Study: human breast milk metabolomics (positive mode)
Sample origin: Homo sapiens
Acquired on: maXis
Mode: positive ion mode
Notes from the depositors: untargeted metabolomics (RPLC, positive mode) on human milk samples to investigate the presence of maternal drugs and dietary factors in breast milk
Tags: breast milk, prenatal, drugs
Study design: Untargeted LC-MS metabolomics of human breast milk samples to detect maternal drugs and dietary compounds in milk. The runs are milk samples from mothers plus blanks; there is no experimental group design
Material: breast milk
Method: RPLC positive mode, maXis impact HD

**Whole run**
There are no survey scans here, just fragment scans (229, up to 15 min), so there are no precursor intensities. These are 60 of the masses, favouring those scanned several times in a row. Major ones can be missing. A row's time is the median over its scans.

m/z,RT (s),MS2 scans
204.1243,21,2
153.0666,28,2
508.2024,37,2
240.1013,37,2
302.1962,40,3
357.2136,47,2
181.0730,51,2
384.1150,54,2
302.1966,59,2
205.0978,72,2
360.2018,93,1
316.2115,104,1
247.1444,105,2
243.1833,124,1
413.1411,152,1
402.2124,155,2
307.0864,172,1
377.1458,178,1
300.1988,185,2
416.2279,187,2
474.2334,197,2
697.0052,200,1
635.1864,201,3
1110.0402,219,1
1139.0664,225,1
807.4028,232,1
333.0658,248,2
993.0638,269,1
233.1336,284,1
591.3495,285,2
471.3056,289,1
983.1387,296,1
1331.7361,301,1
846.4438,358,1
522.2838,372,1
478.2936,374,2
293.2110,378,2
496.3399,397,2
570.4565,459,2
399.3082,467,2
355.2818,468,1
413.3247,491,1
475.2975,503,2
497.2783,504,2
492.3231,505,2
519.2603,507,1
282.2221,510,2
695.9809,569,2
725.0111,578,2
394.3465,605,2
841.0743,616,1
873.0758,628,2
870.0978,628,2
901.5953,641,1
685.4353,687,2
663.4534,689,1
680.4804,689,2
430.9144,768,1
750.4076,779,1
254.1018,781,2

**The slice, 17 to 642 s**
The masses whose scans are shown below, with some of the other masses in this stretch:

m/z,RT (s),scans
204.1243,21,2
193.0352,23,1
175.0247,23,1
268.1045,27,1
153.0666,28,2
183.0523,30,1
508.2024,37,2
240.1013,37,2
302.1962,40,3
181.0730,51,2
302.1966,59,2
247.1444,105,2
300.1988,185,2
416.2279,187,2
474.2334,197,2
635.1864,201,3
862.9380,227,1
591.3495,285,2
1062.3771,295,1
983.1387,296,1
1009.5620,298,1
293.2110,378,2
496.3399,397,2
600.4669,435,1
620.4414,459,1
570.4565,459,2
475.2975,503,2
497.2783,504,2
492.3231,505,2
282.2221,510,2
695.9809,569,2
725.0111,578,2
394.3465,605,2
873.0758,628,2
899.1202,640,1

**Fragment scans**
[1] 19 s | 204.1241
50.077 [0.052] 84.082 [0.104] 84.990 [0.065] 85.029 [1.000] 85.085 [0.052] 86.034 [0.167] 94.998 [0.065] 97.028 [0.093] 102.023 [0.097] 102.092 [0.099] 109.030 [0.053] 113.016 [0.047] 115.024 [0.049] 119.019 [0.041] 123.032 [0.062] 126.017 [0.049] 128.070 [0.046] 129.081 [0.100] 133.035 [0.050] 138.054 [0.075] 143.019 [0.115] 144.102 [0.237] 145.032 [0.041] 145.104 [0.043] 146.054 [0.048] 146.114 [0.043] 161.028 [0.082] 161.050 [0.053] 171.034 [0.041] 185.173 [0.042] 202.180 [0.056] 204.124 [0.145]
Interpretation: The ion is C9H18NO4+.
Peak assignments: 84.082 C5H10N+ (C4H8O4 lost); 85.029 C4H5O2+ (C5H13NO2 lost); 97.028 C5H5O2+; 102.092 C5H12NO+ (C4H6O3 lost); 109.030 C6H5O2+; 128.070 C6H10NO2+ (C3H8O2 lost); 138.054 C7H8NO2+; 144.102 C7H14NO2+ (C2H4O2 lost); 204.124 precursor

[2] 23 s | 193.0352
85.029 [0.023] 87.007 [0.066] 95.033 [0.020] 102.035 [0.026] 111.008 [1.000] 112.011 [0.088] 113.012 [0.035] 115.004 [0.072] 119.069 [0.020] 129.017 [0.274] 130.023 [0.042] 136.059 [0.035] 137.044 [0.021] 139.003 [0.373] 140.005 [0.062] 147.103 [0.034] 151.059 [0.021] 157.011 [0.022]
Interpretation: Formula C6H8O7, ion [M+H]+. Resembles Citric acid (O=C(O)CC(O)(CC(=O)O)C(=O)O) but not peak for peak; possibly an isomer.
Peak assignments: 87.007 C3H3O3+ (C3H6O4 lost); 111.008 C5H3O3+; 115.004 C4H3O4+ (C2H6O3 lost); 129.017 C5H5O4+ (CH2O2 + H2O lost)

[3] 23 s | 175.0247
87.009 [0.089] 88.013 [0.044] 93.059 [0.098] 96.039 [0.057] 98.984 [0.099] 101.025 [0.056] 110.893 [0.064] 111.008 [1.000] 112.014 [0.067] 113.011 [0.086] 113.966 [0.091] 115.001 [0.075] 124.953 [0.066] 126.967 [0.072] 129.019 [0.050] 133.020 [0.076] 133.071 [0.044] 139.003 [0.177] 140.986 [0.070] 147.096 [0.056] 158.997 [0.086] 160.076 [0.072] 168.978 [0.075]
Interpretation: Ion C6H7O6+, likely [M+H]+ of C6H6O6; structure open.
Possible structures (probability): Citric acid, O=C(O)CC(O)(CC(=O)O)C(=O)O as [M+H-H2O]+: 9%; 7,8-dihydroxy-2,5-dioxabicyclo[2.2.2]octane-3,6-dione, O=C1OC2C(=O)OC1C(O)C2O as [M+H]+: 3%; other: 88%
Peak assignments: 87.009 C3H3O3+ (C3H4O3 lost); 101.025 C4H5O3+ (C2H2O3 lost); 111.008 C5H3O3+ (CH2O2 + H2O lost); 115.001 C4H3O4+ (C2H4O2 lost); 129.019 C5H5O4+ (CH2O2 lost)

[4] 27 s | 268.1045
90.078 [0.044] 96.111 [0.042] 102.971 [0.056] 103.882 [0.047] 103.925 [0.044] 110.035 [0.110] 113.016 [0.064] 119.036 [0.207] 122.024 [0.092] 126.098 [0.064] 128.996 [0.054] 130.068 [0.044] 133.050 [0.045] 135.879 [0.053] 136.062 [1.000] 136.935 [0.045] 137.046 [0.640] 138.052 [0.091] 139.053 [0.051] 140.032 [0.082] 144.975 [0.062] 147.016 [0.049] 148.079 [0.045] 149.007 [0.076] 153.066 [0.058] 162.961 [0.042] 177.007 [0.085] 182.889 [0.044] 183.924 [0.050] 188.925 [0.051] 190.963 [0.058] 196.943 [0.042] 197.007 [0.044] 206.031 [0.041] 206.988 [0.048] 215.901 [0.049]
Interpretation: Ion C10H14N5O4+, likely [M+H]+ of C10H13N5O4; structure open. Likely class: Purine nucleosides.
Possible structures for C10H13N5O4 [M+H]+ (probability): Adenosine, Nc1ncnc2c1ncn2C1OC(CO)C(O)C1O: 34%; other: 66%
Peak assignments: 110.035 C4H4N3O+ (C6H10N2O3 lost); 122.024 C6H4NO2+ (C4H10N4O2 lost); 136.062 C5H6N5+ (C5H8O4 lost); 137.046 C5H5N4O+ (C5H9NO3 lost); 153.066 C7H9N2O2+ (C3H5N3O2 lost); 206.031 C7H4N5O3+

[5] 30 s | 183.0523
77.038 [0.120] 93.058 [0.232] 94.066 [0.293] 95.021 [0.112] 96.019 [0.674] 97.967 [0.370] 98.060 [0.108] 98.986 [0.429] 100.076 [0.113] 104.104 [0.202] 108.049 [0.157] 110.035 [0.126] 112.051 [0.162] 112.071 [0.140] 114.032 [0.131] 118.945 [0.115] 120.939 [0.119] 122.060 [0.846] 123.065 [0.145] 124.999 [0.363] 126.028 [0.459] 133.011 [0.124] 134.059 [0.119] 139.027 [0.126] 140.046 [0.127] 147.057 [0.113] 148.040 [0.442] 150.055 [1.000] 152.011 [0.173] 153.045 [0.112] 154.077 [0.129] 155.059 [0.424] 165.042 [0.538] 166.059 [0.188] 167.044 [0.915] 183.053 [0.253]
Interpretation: Ion formula probably C6H7N4O3+.

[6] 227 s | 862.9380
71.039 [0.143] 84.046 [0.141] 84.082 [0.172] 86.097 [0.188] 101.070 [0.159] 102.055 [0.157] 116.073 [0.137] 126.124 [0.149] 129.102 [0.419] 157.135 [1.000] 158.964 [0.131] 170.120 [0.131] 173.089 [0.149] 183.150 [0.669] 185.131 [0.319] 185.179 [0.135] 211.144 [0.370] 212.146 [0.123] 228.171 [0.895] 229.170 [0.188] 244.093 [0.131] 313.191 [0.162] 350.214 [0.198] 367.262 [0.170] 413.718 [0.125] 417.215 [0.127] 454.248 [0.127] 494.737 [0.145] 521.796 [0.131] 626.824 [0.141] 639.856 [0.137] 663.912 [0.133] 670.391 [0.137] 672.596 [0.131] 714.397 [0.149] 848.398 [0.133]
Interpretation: Low-mass fragments fit 102.055 C4H8NO2+, 101.070 C4H9N2O+, 86.097 C5H12N+, 84.082 C5H10N+.

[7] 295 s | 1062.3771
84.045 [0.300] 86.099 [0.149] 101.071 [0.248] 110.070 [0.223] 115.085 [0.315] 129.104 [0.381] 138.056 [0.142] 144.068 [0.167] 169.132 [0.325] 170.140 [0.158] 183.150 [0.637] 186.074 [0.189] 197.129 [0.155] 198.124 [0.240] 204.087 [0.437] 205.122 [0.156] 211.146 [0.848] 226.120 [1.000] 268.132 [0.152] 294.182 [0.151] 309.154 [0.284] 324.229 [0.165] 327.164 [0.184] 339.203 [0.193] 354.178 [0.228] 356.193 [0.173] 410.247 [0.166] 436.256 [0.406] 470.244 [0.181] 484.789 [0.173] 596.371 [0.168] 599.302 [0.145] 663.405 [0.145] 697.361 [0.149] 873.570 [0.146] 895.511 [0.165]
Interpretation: Low-mass fragments fit 115.085 C5H11N2O+, 101.071 C4H9N2O+.

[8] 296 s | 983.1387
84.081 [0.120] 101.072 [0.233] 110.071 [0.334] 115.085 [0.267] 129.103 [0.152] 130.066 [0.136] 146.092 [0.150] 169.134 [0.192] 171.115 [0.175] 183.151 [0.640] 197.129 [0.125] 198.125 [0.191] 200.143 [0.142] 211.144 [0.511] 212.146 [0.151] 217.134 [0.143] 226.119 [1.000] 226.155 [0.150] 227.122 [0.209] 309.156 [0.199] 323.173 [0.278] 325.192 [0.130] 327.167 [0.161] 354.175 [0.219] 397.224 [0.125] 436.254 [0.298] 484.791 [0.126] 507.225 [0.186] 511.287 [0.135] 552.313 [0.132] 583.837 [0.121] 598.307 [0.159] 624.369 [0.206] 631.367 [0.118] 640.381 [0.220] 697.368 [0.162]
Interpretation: Low-mass fragments fit 101.072 C4H9N2O+, 84.081 C5H10N+.

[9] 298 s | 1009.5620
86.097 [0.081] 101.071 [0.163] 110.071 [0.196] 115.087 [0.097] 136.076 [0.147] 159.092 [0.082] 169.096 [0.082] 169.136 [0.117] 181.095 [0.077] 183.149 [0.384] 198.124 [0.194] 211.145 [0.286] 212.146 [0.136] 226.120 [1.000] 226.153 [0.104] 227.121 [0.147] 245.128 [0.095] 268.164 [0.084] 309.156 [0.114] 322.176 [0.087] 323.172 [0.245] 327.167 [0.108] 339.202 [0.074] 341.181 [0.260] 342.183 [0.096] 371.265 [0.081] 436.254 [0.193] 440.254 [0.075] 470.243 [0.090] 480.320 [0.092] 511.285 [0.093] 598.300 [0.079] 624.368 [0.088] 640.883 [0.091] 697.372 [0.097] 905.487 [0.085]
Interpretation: Low-mass fragments fit 169.136 C9H17N2O+, 115.087 C5H11N2O+, 101.071 C4H9N2O+, 86.097 C5H12N+.

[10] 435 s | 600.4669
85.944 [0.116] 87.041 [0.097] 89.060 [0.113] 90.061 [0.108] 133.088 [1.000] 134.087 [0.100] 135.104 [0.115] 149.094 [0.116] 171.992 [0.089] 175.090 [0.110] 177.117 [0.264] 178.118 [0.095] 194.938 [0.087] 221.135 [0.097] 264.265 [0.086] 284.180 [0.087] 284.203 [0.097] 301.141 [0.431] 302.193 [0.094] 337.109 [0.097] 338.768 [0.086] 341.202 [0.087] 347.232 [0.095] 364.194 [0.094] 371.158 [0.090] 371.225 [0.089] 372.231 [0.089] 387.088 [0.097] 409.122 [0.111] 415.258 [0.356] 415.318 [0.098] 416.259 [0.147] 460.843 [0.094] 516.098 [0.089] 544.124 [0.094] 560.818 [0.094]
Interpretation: The ion is C30H66NO10+. Likely class: Organooxygen compounds.
Peak assignments: 89.060 C4H9O2+; 133.088 C6H13O3+; 221.135 C17H17+; 284.203 C19H26NO+; 371.225 C16H35O9+; 415.258 C18H39O10+ (C12H27N lost)

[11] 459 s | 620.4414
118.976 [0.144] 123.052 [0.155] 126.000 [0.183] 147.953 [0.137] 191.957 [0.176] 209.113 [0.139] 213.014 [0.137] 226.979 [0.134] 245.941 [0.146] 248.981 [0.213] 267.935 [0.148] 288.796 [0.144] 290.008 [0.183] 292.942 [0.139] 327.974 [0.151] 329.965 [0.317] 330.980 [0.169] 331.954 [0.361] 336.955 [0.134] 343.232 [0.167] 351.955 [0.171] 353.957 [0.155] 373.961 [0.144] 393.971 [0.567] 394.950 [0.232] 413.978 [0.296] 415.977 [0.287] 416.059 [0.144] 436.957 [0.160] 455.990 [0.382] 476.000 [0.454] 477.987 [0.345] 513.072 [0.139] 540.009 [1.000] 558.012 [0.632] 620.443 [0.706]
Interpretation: Ion formula probably C32H62NO10+. The call may need more than this one scan. Much of the strong signal is not assigned to this ion.

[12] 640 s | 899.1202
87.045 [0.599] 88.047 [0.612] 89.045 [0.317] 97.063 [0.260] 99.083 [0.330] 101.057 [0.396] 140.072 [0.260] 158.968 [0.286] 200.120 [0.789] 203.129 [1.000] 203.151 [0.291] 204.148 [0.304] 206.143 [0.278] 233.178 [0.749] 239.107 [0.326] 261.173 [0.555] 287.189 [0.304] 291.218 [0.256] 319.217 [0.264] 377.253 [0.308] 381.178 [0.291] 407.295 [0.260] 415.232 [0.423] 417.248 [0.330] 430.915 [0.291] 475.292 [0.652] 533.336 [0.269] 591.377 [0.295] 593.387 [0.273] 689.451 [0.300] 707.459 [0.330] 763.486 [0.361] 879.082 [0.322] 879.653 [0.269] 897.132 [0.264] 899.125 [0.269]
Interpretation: Low-mass fragments fit 140.072 C7H10NO2+, 87.045 C4H7O2+.

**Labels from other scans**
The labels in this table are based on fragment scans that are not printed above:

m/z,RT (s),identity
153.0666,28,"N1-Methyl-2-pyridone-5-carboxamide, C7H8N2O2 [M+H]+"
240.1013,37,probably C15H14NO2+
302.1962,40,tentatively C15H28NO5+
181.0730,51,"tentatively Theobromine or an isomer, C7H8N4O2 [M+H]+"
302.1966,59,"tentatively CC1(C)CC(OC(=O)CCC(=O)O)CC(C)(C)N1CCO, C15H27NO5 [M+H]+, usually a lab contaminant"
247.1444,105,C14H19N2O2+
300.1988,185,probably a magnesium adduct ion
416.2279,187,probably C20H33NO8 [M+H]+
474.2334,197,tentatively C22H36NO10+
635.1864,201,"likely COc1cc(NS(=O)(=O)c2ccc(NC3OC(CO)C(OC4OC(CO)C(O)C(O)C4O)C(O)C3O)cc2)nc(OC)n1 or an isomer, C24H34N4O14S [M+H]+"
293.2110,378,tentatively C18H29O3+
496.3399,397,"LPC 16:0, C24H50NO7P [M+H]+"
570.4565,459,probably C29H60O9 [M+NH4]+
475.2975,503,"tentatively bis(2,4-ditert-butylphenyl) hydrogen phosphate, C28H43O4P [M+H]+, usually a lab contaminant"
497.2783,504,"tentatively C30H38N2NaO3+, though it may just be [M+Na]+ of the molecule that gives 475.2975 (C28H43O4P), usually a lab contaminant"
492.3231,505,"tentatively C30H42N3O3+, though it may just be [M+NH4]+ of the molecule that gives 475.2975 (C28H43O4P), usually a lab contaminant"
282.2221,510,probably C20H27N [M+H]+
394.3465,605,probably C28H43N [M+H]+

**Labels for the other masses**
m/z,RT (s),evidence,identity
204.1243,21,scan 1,C9H18NO4+
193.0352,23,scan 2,"tentatively Citric acid or an isomer, C6H8O7 [M+H]+"
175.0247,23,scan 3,probably C6H6O6 [M+H]+
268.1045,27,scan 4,probably C10H13N5O4 [M+H]+
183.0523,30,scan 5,tentatively C6H7N4O3+
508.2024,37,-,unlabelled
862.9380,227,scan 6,unlabelled
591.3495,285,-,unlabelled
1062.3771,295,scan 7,unlabelled
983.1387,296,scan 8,unlabelled
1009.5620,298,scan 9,unlabelled
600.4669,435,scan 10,C30H66NO10+
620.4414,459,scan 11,tentatively C32H62NO10+ (the spectrum may be mixed)
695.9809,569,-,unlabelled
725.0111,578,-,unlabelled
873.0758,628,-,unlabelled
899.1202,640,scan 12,unlabelled